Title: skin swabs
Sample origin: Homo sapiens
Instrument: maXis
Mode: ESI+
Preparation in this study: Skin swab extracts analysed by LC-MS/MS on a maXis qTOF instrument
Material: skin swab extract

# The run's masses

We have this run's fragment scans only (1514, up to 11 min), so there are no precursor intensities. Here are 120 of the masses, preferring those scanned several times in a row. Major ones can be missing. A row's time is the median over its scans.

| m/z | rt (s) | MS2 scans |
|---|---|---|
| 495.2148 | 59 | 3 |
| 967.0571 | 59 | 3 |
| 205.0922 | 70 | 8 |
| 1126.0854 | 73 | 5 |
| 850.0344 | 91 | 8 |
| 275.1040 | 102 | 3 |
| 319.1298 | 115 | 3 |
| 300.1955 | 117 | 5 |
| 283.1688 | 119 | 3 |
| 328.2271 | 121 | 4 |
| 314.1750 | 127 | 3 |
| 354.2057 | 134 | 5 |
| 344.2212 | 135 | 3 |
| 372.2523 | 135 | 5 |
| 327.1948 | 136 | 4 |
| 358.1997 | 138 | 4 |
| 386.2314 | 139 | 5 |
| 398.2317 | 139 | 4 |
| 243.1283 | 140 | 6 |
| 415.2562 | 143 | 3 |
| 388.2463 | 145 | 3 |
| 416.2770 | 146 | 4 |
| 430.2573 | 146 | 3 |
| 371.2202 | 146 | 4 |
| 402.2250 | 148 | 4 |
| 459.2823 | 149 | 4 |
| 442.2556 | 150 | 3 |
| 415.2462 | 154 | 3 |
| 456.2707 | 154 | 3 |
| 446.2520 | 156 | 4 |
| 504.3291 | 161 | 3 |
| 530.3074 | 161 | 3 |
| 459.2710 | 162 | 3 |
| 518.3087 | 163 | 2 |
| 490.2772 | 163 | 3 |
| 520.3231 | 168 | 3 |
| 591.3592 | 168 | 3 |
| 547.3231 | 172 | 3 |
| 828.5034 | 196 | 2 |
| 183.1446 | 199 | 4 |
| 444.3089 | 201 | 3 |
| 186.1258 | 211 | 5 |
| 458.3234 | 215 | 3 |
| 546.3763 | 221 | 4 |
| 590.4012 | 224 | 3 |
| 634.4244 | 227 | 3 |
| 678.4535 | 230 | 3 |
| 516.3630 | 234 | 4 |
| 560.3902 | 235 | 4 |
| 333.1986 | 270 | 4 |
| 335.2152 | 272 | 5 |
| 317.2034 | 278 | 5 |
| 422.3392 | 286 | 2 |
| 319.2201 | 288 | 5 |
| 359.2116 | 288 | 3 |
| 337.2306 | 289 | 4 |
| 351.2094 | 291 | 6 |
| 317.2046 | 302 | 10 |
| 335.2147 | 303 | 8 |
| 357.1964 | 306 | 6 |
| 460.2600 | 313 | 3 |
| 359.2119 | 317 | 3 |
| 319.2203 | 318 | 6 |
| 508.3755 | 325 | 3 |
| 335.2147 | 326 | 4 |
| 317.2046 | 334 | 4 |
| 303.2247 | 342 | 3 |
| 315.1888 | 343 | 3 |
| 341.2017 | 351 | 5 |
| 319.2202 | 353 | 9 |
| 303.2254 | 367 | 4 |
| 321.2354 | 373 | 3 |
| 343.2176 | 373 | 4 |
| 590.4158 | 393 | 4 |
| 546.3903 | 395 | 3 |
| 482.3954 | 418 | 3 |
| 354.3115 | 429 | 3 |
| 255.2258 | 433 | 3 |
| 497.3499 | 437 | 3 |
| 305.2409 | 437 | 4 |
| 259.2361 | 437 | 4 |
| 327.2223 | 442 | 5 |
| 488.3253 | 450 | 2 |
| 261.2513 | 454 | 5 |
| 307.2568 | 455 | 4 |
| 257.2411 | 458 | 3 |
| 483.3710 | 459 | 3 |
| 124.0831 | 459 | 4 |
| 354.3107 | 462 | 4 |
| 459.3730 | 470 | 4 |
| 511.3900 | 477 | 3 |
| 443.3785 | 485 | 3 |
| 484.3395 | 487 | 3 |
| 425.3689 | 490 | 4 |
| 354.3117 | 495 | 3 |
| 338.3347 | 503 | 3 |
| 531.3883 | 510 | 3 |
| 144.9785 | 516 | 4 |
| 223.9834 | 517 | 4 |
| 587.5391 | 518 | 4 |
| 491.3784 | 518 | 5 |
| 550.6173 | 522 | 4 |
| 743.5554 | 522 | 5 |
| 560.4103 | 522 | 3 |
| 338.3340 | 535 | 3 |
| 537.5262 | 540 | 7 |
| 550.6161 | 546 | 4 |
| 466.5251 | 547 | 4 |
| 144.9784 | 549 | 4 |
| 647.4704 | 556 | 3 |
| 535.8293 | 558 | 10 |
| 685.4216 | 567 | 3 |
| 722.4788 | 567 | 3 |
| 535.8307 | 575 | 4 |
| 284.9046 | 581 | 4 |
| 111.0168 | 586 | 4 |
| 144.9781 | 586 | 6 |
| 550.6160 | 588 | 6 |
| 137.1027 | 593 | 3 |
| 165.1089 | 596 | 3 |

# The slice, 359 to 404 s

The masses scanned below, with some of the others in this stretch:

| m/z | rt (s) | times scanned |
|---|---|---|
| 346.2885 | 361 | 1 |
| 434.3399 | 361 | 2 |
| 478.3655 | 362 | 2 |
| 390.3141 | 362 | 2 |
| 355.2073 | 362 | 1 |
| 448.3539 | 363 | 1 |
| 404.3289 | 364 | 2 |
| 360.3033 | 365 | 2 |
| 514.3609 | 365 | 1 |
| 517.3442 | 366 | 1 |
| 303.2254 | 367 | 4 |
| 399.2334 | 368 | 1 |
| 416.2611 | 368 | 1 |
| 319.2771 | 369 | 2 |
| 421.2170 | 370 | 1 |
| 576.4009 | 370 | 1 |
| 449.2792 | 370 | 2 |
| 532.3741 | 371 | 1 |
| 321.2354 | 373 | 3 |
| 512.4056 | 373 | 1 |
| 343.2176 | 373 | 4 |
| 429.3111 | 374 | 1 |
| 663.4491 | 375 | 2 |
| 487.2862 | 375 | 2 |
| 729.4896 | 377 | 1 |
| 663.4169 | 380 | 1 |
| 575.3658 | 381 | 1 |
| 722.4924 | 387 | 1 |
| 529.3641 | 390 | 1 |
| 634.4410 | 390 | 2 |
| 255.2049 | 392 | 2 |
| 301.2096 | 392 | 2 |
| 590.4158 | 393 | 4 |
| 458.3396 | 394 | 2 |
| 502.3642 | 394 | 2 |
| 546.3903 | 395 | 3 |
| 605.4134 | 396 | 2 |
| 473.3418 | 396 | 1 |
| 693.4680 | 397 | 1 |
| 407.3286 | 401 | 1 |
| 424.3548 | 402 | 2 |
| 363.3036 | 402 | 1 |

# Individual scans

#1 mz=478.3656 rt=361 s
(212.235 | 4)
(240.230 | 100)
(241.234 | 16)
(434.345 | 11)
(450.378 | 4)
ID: Tentative composition C32H48NO2+. This ion alone may not settle the call. (p = 0.51).
Peaks: m/z 212.235 C14H30N+ | m/z 240.230 C15H30NO+ | m/z 434.345 C30H44NO+

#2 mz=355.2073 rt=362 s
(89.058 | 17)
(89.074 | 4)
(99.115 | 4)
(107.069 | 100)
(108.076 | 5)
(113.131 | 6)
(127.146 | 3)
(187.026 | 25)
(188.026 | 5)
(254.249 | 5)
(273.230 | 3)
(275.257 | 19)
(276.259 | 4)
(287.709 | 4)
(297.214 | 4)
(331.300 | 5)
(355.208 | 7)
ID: Low-mass fragments fit 113.131 C8H17+, 107.069 C4H11O3+, 89.058 C4H9O2+.

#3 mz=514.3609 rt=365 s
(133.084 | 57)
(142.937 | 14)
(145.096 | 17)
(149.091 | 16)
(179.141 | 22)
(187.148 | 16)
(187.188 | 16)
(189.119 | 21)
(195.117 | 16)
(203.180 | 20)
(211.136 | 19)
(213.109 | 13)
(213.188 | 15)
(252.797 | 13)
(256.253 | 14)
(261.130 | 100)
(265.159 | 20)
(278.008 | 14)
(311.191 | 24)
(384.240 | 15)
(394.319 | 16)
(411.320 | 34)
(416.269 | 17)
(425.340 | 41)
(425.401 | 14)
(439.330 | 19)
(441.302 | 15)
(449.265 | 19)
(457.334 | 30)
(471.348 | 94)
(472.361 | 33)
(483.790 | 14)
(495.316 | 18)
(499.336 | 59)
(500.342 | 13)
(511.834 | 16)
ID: Neutral losses: C2H5NO2 to 439.330. Low-mass fragments fit 149.091 C5H13N2O3+, 145.096 C6H13N2O2+.

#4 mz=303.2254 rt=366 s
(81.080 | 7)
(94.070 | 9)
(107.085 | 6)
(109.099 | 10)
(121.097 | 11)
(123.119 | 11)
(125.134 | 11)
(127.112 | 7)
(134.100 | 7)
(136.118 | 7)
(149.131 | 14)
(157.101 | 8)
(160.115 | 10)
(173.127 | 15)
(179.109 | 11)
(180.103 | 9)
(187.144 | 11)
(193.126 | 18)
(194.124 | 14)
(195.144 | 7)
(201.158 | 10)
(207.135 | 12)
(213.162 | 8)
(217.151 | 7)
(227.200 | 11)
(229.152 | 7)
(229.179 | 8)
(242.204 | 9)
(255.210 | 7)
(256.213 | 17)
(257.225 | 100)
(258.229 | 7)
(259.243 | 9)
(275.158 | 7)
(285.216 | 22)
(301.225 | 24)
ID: Neutral losses: H2O to 285.216.

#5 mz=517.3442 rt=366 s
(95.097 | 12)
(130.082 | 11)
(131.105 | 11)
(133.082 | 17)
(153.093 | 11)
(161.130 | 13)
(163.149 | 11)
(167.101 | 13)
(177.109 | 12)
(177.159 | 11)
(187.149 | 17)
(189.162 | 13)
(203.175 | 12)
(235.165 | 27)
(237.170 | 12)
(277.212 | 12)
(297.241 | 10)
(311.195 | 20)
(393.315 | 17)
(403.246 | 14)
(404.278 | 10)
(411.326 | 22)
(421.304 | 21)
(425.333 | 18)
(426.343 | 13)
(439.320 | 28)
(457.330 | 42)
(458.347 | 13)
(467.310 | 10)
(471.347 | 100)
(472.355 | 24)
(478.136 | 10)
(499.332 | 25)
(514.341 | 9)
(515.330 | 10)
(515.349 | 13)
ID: Neutral losses: H2O to 499.332. Low-mass fragments fit 163.149 C12H19+. Tentative formulas, best first: C26H49N2O8+ 0.15.

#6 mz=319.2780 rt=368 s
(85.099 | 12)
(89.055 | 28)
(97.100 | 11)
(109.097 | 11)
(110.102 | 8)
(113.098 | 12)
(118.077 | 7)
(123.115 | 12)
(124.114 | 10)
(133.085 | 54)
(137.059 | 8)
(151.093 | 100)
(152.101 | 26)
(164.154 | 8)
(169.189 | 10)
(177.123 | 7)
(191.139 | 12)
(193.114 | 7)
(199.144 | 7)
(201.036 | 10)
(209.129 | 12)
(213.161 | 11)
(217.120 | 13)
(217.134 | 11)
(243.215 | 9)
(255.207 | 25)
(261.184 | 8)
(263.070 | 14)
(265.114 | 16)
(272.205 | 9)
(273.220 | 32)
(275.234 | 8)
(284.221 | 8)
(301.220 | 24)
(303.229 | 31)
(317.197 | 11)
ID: Low-mass fragments fit 97.100 C7H13+, 85.099 C6H13+.

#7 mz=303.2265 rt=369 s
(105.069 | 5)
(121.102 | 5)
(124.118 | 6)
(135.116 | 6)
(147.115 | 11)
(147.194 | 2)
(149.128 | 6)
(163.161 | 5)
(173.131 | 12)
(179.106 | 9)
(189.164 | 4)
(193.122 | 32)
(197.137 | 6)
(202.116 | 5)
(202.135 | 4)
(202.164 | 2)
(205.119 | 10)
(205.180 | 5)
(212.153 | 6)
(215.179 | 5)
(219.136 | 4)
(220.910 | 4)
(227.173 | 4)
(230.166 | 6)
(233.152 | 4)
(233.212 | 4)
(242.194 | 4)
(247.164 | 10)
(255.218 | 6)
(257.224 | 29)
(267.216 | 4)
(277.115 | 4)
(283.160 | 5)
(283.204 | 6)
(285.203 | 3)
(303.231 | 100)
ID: Neutral losses: C4H8 to 247.164. Tentative formulas, best first: C15H31N2O4+ 0.76. The first would be C15H30N2O4 as [M+H]+. Assuming C15H31N2O4+: fragments: 257.224 C14H29N2O2+, 247.164 C11H23N2O4+, 233.212 C13H29O3+, 233.152 C10H21N2O4+, 227.173 C12H23N2O2+, 219.136 C9H19N2O4+, 205.180 C11H25O3+, 205.119 C8H17N2O4+, 193.122 C12H17O2+, 189.164 C14H21+, 173.131 C13H17+, 149.128 C6H17N2O2+, 147.115 C11H15+, 135.116 C10H15+, 121.102 C9H13+, 105.069 C8H9+.

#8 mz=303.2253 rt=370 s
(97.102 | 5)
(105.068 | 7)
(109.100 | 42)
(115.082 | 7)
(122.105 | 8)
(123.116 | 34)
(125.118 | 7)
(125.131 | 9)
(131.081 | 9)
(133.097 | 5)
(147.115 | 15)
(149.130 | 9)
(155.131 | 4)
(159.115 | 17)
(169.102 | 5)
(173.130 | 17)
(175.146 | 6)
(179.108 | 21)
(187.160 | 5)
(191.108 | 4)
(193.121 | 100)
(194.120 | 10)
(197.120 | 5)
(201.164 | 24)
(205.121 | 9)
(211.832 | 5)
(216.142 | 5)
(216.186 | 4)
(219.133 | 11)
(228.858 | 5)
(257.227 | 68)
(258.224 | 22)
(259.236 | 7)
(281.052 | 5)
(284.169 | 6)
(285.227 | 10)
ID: Low-mass fragments fit 125.131 C9H17+, 97.102 C7H13+.

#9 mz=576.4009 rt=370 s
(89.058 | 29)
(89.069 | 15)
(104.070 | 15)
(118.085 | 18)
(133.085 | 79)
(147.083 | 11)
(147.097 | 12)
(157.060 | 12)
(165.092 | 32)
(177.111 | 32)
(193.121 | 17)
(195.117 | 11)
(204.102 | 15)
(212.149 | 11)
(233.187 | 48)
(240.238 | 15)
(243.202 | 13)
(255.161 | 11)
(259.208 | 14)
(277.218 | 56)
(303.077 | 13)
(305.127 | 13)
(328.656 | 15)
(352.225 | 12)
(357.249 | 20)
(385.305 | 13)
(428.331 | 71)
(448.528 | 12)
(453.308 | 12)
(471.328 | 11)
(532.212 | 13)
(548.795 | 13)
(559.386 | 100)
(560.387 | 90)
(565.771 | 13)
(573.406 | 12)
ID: Low-mass fragments fit 118.085 C5H12NO2+, 104.070 C4H10NO2+.

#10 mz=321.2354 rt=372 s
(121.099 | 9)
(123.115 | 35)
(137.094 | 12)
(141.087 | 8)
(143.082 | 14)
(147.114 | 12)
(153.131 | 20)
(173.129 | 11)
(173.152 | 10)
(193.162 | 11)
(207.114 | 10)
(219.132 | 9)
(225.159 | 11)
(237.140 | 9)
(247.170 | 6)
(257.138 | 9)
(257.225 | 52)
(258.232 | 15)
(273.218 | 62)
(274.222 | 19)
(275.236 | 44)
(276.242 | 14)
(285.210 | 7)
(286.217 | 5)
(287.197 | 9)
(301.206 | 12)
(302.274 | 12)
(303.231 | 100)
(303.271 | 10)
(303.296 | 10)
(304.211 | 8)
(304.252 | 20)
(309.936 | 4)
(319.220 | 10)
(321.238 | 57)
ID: Tentative composition C20H31O3+. What was isolated is the M+2 isotope of that ion.

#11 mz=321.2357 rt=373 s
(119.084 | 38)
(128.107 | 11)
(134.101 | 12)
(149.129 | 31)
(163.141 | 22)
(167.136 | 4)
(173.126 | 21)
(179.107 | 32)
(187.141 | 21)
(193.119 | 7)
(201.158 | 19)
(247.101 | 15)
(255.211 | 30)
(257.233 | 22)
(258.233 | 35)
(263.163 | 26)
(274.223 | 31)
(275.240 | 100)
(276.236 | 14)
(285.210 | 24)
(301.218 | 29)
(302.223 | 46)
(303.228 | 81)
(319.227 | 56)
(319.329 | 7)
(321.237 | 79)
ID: Tentative composition C20H31O3+. What was isolated is the M+2 isotope of that ion.

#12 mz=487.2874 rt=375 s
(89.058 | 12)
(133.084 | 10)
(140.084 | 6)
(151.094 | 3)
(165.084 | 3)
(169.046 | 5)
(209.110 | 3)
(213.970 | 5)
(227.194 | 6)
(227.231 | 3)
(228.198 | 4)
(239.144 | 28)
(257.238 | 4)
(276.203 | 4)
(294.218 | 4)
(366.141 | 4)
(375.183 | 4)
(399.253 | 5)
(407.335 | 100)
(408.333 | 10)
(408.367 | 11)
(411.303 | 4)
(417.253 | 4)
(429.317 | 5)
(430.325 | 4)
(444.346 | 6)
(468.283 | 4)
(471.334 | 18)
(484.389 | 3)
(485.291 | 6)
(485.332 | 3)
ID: [M+H]+ of C22H46O9S; a weak lead is C12-alkyl-5-ethoxy-sulfate, CCCCCCCCCCCCOCCOCCOCCOCCOCCOS(=O)(=O)O or something close to it. A better scan would help confirm this. (p = 0.55).
Peaks: m/z 89.058 C4H9O2+ | m/z 133.084 C6H13O3+ | m/z 407.335 C22H47O6+

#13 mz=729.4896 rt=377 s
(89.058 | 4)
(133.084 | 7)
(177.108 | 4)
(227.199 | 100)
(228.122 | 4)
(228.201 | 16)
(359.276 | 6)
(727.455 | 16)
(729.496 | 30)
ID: [M+H]+ of C36H72O14; a weak lead is CCCCCCCCCCCC(=O)OCCOCCOCCOCCOCCOCCOCCOCCOCCOCCOCCOCCO or something close to it. A better scan would help confirm this. (p = 0.53).
Peaks: m/z 227.199 C14H27O2+ | m/z 729.496 C36H73O14+ (precursor)

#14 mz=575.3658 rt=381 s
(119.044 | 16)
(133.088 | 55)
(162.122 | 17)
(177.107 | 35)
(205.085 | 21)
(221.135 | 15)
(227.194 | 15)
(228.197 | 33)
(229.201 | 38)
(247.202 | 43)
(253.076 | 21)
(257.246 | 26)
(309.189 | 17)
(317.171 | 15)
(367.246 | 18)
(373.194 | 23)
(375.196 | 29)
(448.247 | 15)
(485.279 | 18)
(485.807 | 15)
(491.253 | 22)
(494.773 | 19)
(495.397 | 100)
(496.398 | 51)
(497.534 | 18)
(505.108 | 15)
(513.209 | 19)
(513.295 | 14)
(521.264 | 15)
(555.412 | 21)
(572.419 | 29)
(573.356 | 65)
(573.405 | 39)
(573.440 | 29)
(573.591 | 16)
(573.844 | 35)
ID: Neutral losses: HPO3 to 495.397. Low-mass fragments fit 162.122 C6H16N3O2+.

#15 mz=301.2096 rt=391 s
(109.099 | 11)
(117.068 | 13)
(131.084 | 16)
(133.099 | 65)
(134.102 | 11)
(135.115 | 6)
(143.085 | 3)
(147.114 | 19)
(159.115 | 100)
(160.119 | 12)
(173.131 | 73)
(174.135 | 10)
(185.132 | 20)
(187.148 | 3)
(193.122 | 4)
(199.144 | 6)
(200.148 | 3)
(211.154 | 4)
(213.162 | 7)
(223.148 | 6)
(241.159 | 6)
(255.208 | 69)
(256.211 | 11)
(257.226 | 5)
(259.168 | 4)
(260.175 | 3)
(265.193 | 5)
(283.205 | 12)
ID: Tentative formulas, best first: C15H29N2O4+ 0.51. The first would be C15H28N2O4 as [M+H]+. Assuming C15H29N2O4+: peaks explained: 265.193 C15H25N2O2+, 259.168 C12H23N2O4+, 255.208 C14H27N2O2+, 213.162 C11H21N2O2+, 199.144 C10H19N2O2+, 185.132 C14H17+, 173.131 C13H17+, 159.115 C12H15+, 147.114 C6H15N2O2+, 133.099 C10H13+, 131.084 C10H11+.

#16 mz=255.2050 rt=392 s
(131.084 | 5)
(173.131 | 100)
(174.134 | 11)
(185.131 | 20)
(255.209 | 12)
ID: Tentative formulas, best first: C14H27N2O2+ 0.49.

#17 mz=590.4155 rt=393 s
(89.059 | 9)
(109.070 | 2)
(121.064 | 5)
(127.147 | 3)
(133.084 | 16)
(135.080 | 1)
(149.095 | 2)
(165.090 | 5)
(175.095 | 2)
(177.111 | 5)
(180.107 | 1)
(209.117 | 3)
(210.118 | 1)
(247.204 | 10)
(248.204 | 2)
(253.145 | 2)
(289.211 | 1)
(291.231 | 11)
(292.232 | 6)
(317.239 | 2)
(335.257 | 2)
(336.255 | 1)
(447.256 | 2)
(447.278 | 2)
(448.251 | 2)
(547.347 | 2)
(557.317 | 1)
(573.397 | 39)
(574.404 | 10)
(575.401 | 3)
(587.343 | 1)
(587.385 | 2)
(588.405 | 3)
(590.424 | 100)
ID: Low-mass fragments fit 127.147 C9H19+, 89.059 C4H9O2+. Tentative formulas, best first: C31H61NO7P+ 0.33.

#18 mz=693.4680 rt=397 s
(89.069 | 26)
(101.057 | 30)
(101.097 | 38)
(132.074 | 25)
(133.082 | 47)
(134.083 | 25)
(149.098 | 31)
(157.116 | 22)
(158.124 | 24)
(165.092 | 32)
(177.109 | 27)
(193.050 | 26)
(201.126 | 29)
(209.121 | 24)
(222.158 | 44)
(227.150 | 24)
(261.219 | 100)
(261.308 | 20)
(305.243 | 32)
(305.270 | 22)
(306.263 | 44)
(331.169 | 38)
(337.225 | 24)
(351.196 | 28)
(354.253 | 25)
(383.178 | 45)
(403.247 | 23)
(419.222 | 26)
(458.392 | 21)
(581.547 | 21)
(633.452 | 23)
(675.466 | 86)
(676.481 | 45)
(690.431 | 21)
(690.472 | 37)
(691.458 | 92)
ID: Tentative composition C34H70NaO12+. This ion alone may not settle the call.

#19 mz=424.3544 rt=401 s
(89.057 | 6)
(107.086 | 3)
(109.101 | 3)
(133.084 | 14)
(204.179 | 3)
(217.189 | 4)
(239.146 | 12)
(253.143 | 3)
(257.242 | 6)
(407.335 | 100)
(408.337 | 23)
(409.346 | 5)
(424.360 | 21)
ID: Tentative formulas, best first: C29H46NO+ 0.77. The first would be C29H45NO as [M+H]+.

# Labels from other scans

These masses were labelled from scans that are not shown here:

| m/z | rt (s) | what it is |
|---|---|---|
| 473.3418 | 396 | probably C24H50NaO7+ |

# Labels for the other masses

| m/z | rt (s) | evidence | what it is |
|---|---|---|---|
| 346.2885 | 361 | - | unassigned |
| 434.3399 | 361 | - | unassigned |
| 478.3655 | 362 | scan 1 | tentatively C32H48NO2+ |
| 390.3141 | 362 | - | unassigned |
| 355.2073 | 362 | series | probably a PEG-type polymer or detergent, in a series 44.026 Da apart in neutral mass |
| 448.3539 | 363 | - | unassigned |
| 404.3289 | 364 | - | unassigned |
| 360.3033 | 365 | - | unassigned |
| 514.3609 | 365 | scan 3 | unassigned |
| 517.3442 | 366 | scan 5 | unassigned |
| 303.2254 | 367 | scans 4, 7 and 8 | unassigned |
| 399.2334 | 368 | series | probably a PEG-type polymer or detergent, in a series 44.026 Da apart in neutral mass |
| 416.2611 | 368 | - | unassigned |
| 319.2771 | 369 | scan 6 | unassigned |
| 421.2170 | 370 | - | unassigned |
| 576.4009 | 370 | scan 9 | unassigned |
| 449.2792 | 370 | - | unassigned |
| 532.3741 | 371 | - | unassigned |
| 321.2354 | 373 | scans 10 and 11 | perhaps an isotope peak of C20H31O3+ |
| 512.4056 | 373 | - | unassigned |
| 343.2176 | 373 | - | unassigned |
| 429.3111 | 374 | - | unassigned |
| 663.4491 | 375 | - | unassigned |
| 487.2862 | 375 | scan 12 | tentatively C12-alkyl-5-ethoxy-sulfate or an isomer, C22H46O9S [M+H]+, usually a lab contaminant |
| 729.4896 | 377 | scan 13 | tentatively CCCCCCCCCCCC(=O)OCCOCCOCCOCCOCCOCCOCCOCCOCCOCCOCCOCCO or an isomer, C36H72O14 [M+H]+, usually a lab contaminant |
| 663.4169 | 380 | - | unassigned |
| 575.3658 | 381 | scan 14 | unassigned |
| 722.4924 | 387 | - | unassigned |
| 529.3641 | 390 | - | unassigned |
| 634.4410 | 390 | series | probably a PEG-type polymer or detergent, in a series 44.026 Da apart in neutral mass |
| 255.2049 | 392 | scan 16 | unassigned |
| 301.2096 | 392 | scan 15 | unassigned |
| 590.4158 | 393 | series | probably a PEG-type polymer or detergent, in a series 44.026 Da apart in neutral mass |
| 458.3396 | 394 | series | probably a PEG-type polymer or detergent, in a series 44.026 Da apart in neutral mass |
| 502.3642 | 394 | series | probably a PEG-type polymer or detergent, in a series 44.026 Da apart in neutral mass |
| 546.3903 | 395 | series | probably a PEG-type polymer or detergent, in a series 44.026 Da apart in neutral mass |
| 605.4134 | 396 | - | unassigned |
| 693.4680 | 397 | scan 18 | tentatively C34H70NaO12+ |
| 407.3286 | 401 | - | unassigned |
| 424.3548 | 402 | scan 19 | unassigned |
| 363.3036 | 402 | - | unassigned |